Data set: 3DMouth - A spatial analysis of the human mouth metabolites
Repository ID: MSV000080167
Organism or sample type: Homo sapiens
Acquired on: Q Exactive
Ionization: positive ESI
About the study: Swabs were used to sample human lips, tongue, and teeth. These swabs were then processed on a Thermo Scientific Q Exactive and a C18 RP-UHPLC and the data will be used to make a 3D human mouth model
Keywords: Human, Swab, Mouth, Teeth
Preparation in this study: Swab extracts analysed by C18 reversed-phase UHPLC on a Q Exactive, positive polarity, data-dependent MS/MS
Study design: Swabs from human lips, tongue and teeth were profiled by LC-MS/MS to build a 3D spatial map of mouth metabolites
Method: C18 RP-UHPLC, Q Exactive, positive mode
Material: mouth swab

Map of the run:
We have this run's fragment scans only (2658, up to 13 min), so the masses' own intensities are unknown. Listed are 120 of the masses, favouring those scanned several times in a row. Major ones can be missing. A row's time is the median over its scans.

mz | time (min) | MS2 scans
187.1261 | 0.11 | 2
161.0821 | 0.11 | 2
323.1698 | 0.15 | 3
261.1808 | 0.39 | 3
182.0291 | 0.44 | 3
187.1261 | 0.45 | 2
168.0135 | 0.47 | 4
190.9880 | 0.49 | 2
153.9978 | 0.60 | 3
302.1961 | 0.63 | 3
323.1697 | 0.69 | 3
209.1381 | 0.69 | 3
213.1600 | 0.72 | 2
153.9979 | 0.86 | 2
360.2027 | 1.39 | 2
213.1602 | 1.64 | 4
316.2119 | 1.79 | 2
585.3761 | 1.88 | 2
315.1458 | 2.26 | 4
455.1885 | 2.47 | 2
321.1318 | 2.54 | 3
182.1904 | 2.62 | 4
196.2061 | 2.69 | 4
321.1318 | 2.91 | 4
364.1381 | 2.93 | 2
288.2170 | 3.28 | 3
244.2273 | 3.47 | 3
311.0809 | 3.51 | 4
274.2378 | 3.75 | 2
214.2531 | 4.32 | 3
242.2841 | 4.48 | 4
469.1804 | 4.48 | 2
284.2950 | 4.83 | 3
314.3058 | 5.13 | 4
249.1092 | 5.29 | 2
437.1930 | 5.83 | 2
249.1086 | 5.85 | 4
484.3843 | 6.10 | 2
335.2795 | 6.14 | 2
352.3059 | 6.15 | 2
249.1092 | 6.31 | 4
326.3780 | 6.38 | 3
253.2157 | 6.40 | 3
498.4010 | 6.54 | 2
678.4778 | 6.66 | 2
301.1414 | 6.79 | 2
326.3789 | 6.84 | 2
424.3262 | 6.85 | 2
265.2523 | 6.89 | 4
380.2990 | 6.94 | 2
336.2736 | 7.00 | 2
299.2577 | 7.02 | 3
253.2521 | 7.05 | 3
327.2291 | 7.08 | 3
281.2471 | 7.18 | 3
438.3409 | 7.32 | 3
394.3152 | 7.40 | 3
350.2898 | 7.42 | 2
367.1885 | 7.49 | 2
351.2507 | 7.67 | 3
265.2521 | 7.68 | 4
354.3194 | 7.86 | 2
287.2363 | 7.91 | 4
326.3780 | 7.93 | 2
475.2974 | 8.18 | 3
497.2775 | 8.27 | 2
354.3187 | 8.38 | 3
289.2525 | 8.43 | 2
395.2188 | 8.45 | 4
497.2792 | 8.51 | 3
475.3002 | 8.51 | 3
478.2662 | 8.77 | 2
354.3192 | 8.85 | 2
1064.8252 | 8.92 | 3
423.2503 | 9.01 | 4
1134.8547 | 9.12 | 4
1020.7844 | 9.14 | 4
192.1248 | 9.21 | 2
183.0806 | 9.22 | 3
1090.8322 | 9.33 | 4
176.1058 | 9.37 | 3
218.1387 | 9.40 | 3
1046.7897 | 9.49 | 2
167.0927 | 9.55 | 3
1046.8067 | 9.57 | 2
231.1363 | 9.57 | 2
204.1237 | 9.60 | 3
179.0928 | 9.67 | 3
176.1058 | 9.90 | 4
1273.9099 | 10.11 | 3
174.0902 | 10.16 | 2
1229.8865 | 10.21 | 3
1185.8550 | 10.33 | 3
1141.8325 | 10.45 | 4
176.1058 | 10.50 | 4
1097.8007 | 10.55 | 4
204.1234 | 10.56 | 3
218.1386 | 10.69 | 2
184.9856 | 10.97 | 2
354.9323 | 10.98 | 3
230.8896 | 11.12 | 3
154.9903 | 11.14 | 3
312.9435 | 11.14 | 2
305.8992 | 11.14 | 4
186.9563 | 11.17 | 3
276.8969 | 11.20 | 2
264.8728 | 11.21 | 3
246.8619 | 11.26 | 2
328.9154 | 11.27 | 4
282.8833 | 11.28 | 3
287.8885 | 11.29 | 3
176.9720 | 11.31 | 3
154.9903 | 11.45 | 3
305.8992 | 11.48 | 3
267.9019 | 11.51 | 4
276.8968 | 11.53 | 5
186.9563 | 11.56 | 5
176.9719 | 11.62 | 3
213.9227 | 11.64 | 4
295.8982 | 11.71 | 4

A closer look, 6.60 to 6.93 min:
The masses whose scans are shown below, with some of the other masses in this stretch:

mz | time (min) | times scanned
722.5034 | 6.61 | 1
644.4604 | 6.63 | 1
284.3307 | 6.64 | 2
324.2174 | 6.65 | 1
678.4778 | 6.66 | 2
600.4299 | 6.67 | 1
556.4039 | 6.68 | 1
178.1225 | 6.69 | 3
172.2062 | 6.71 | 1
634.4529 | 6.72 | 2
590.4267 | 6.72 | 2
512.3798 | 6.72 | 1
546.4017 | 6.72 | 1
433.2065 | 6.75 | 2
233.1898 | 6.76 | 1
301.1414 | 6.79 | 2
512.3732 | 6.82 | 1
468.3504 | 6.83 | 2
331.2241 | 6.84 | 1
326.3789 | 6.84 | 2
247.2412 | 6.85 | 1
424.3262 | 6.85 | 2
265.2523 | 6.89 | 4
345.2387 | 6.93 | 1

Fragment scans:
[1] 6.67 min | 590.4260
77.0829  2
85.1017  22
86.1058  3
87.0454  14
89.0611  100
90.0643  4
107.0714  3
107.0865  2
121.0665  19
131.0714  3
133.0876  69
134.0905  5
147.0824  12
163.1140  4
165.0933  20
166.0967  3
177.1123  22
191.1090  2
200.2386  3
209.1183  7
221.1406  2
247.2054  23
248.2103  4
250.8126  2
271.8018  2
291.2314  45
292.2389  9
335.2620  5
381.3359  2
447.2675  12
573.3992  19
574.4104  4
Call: [M+NH4]+ of C31H56O9; a weak lead is CCCCCCCCCc1ccc(OCCOCCOCCOCCOCCOCCOCCOCCO)cc1 or something close to it. Confidence 0.52.
Fragment ions: 573.3992: C31H57O9+ | 291.2314: C19H31O2+ | 247.2054: C17H27O+ | 209.1183: C12H17O3+ | 147.0824: C10H11O+ | 121.0665: C8H9O+ | 87.0454: C4H7O2+ | 85.1017: C6H13+
Chance of each structure for C31H56O9 [M+NH4]+: CCCCCCCCCc1ccc(OCCOCCOCCOCCOCCOCCOCCOCCO)cc1 (0.30) | CCCCCCC(C)(C)c1ccc(OCCOCCOCCOCCOCCOCCOCCOCCO)cc1 (0.20) | other (0.50)

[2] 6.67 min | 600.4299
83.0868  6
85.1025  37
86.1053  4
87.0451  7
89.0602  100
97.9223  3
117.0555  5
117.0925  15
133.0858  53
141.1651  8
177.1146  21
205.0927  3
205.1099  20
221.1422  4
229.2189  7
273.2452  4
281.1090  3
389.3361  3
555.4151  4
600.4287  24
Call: Tentative composition C29H62NO11+. A better scan would help confirm this. Confidence 0.66.
Fragment ions: 600.4287: C29H62NO11+ precursor | 555.4151: C28H59O10+ | 229.2189: C14H29O2+ | 141.1651: C10H21+ | 133.0858: C6H13O3+ | 117.0925: C6H13O2+ | 117.0555: C5H9O3+ | 89.0602: C4H9O2+ | 87.0451: C4H7O2+ | 85.1025: C6H13+ | 83.0868: C6H11+

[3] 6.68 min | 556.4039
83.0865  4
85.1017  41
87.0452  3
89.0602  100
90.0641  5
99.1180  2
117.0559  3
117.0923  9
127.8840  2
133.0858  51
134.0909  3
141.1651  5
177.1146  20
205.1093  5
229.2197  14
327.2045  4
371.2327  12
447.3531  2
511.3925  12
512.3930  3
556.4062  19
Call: Tentative composition C27H58NO10+. A better scan would help confirm this. Confidence 0.64.
Fragment ions: 556.4062: C27H58NO10+ precursor | 205.1093: C9H17O5+ | 141.1651: C10H21+ | 133.0858: C6H13O3+ | 117.0923: C6H13O2+ | 89.0602: C4H9O2+ | 85.1017: C6H13+
Chance of each structure for C27H54O10 [M+NH4]+: CCCCCCCCCCCOCCOCCOCCOCCOCCOCCOCCOCC(=O)O (0.24) | other (0.76)

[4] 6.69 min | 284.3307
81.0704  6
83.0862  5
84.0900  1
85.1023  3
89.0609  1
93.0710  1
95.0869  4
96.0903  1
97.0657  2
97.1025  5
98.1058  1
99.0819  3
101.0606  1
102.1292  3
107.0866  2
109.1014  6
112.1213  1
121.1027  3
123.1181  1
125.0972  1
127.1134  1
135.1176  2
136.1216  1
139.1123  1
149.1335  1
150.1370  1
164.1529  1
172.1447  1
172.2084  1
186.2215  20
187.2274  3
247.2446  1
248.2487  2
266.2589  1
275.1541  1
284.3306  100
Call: Tentative composition C19H42N+. A better scan would help confirm this. Confidence 0.88.
Fragment ions: 284.3306: C19H42N+ precursor | 186.2215: C12H28N+ | 102.1292: C6H16N+ | 97.1025: C7H13+ | 85.1023: C6H13+ | 83.0862: C6H11+

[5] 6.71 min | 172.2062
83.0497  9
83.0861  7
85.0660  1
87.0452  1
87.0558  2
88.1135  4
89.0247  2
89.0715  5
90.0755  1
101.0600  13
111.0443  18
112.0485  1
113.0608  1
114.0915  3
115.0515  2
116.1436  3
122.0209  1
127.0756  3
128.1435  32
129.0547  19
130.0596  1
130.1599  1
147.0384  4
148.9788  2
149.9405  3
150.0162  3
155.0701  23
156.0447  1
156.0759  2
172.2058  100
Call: Tentative composition C11H26N+. The call may need more than this one scan.

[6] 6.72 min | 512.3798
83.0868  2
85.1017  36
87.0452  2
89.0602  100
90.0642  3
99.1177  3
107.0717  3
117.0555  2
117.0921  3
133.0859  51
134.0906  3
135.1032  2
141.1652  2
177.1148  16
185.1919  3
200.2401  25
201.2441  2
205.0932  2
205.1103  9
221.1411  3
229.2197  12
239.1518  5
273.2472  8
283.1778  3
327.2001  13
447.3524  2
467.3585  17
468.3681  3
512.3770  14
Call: Precursor loses CH3NO to 467.3585. By mass alone: 89.0602 C4H9O2+, 85.1017 C6H13+. Formula: undetermined. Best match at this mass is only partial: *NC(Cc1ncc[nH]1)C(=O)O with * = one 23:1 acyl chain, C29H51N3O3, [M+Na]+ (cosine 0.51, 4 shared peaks).

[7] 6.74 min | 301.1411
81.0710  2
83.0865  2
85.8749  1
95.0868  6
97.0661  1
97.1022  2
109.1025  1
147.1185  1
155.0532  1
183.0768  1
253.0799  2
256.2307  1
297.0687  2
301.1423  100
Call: Tentative composition C16H22NaO4+. Confidence 0.54.
Fragment ions: 301.1423: C16H22NaO4+ precursor | 147.1185: C11H15+ | 109.1025: C8H13+ | 97.1022: C7H13+ | 97.0661: C6H9O+ | 95.0868: C7H11+ | 83.0865: C6H11+ | 81.0710: C6H9+

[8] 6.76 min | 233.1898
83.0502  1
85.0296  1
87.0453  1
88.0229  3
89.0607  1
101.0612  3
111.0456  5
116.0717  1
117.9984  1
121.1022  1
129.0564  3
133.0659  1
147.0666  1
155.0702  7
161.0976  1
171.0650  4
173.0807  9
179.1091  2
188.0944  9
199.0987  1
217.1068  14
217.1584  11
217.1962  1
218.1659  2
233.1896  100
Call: Tentative composition C16H25O+. A better scan would help confirm this.

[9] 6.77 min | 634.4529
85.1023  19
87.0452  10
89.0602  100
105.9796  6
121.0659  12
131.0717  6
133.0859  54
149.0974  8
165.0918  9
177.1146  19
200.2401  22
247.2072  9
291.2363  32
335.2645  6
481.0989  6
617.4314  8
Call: [M+NH4]+ of C33H60O10; best candidate, uncertain: Nonoxynol-9, CCCCCCCCCc1ccc(OCCOCCOCCOCCOCCOCCOCCOCCOCCO)cc1. Confidence 0.52.
Fragment ions: 617.4314: C33H61O10+ | 247.2072: C17H27O+ | 165.0918: C10H13O2+ | 149.0974: C10H13O+ | 133.0859: C6H13O3+ | 131.0717: C6H11O3+ | 121.0659: C8H9O+ | 89.0602: C4H9O2+ | 87.0452: C4H7O2+ | 85.1023: C6H13+
Chance of each structure for C33H60O10 [M+NH4]+: Nonoxynol-9, CCCCCCCCCc1ccc(OCCOCCOCCOCCOCCOCCOCCOCCOCCO)cc1 (0.52) | CCCCCCC(C)(C)c1ccc(OCCOCCOCCOCCOCCOCCOCCOCCOCCO)cc1 (0.08) | CCC(C)CC(C)(CC)c1ccc(OCCOCCOCCOCCOCCOCCOCCOCCOCCO)cc1 (0.06) | CCC(C)CCC(CC)c1ccc(OCCOCCOCCOCCOCCOCCOCCOCCOCCO)cc1 (0.06) | other (0.28)

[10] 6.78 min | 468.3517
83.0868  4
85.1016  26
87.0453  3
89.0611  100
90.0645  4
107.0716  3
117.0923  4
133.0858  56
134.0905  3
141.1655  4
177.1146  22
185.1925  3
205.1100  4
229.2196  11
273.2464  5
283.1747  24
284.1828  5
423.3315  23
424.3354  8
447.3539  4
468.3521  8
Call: Precursor loses CH3NO to 423.3315. By mass alone: 89.0611 C4H9O2+, 85.1016 C6H13+. Formula: undetermined. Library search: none.

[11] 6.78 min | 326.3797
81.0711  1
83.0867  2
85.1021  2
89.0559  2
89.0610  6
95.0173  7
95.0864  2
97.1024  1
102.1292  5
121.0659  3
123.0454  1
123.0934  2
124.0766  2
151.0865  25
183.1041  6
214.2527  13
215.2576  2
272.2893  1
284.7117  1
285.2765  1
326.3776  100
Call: Tentative composition C22H48N+. A better scan would help confirm this.

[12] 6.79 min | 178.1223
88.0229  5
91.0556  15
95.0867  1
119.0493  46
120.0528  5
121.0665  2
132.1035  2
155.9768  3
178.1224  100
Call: Tentative composition C11H16NO+. A better scan would help confirm this. Confidence 0.84.
Fragment ions: 178.1224: C11H16NO+ precursor | 121.0665: C8H9O+ | 119.0493: C8H7O+ | 91.0556: C7H7+

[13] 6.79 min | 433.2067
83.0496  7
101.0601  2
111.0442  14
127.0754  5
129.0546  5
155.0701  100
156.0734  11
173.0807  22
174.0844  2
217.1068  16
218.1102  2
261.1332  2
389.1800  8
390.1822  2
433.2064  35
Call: [M+H]+ of C20H32O10; best candidate, uncertain: 1,4,7,14,17,20-hexaoxacyclohexacosane-8,13,21,26-tetrone, O=C1CCCCC(=O)OCCOCCOC(=O)CCCCC(=O)OCCOCCO1. Confidence 0.67.
Fragment ions: 433.2064: C20H33O10+ precursor | 389.1800: C18H29O9+ | 217.1068: C10H17O5+ | 173.0807: C8H13O4+ | 155.0701: C8H11O3+ | 129.0546: C6H9O3+ | 127.0754: C7H11O2+ | 111.0442: C6H7O2+ | 83.0496: C5H7O+
Chance of each structure for C20H32O10 [M+H]+: 1,4,7,14,17,20-hexaoxacyclohexacosane-8,13,21,26-tetrone, O=C1CCCCC(=O)OCCOCCOC(=O)CCCCC(=O)OCCOCCO1 (0.67) | other (0.33)

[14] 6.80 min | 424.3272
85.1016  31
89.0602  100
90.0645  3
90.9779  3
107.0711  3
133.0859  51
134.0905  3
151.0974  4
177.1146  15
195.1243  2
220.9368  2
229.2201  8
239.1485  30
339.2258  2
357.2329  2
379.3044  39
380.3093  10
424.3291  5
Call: Tentative composition C21H46NO7+. Confidence 0.58.
Fragment ions: 424.3291: C21H46NO7+ precursor | 379.3044: C20H43O6+ | 239.1485: C10H23O6+ | 151.0974: C6H15O4+ | 133.0859: C6H13O3+ | 89.0602: C4H9O2+ | 85.1016: C6H13+
Chance of each structure for C21H42O7 [M+NH4]+: CCCCCCCCCCOCCOCCOCCOCCOCCOC=O (in silico) (0.13) | other (0.87)

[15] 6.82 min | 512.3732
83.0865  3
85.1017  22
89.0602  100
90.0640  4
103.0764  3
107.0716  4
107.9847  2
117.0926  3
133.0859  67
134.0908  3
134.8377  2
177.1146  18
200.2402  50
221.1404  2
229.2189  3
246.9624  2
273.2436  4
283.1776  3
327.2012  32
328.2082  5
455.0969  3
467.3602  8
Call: By mass alone: 89.0602 C4H9O2+, 85.1017 C6H13+. Formula: undetermined. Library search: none.

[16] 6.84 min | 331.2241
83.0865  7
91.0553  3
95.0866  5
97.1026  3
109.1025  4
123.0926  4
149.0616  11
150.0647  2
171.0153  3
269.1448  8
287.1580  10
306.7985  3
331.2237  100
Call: By mass alone: 123.0926 C7H11N2+, 109.1025 C8H13+, 97.1026 C7H13+, 95.0866 C7H11+, 91.0553 C7H7+, 83.0865 C6H11+. Formula: undetermined. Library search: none.

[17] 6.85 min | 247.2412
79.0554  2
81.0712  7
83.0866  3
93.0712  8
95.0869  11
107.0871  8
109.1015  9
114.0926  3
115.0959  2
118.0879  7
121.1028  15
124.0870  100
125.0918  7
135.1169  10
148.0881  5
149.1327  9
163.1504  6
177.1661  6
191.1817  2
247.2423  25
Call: Ion formula C18H31+; adduct and structure open. Some main peaks are unassigned, so the spectrum may be mixed.

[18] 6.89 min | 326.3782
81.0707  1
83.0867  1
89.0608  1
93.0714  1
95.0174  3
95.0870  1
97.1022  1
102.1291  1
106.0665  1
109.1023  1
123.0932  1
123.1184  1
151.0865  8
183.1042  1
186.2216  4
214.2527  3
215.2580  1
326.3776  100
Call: Ion formula C22H48N+; adduct and structure open. A better scan would help confirm this.

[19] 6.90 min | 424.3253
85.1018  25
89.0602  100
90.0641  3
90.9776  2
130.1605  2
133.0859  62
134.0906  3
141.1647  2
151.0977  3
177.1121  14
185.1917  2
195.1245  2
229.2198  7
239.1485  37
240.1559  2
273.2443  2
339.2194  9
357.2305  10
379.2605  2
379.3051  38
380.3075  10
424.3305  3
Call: Tentative composition C21H46NO7+. Confidence 0.58.
Fragment ions: 424.3305: C21H46NO7+ precursor | 379.3051: C20H43O6+ | 239.1485: C10H23O6+ | 177.1121: C8H17O4+ | 133.0859: C6H13O3+ | 89.0602: C4H9O2+ | 85.1018: C6H13+
Chance of each structure for C21H42O7 [M+NH4]+: CCCCCCCCCCOCCOCCOCCOCCOCCOC=O (in silico) (0.13) | other (0.87)

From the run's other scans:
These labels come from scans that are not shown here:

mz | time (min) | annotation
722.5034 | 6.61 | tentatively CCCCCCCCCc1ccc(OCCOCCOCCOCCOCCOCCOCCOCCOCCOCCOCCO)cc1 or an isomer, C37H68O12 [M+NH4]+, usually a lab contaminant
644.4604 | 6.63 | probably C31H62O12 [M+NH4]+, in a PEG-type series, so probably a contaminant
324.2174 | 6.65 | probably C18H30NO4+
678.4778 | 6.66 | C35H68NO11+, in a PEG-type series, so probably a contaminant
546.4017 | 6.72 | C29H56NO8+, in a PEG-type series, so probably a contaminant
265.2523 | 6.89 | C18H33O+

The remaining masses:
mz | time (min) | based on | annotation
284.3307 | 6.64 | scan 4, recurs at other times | tentatively C19H42N+ (perhaps background, or a peak's tail)
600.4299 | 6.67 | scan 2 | tentatively C29H62NO11+, in a PEG-type series, so probably a contaminant
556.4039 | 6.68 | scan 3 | tentatively C27H58NO10+, in a PEG-type series, so probably a contaminant
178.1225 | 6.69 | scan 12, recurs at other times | tentatively C11H16NO+ (perhaps background, or a peak's tail)
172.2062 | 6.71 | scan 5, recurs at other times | tentatively C11H26N+ (perhaps background, or a peak's tail)
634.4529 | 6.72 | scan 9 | tentatively Nonoxynol-9, C33H60O10 [M+NH4]+, usually a lab contaminant
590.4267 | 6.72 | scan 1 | tentatively CCCCCCCCCc1ccc(OCCOCCOCCOCCOCCOCCOCCOCCO)cc1 or an isomer, C31H56O9 [M+NH4]+, usually a lab contaminant
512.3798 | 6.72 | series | probably a PEG-type polymer or detergent, one of a series 44.026 Da apart in neutral mass
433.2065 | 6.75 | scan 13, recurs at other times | tentatively 1,4,7,14,17,20-hexaoxacyclohexacosane-8,13,21,26-tetrone, C20H32O10 [M+H]+, usually a lab contaminant (perhaps background, or a peak's tail)
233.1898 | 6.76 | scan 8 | tentatively C16H25O+
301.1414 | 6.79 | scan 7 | tentatively C16H22NaO4+
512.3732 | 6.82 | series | probably a PEG-type polymer or detergent, one of a series 44.026 Da apart in neutral mass
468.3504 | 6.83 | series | probably a PEG-type polymer or detergent, one of a series 44.026 Da apart in neutral mass
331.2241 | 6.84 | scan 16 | unknown
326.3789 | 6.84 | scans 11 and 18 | tentatively C22H48N+
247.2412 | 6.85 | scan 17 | probably C18H31+ (the spectrum may be mixed)
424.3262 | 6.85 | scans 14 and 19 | tentatively C21H46NO7+, in a PEG-type series, so probably a contaminant
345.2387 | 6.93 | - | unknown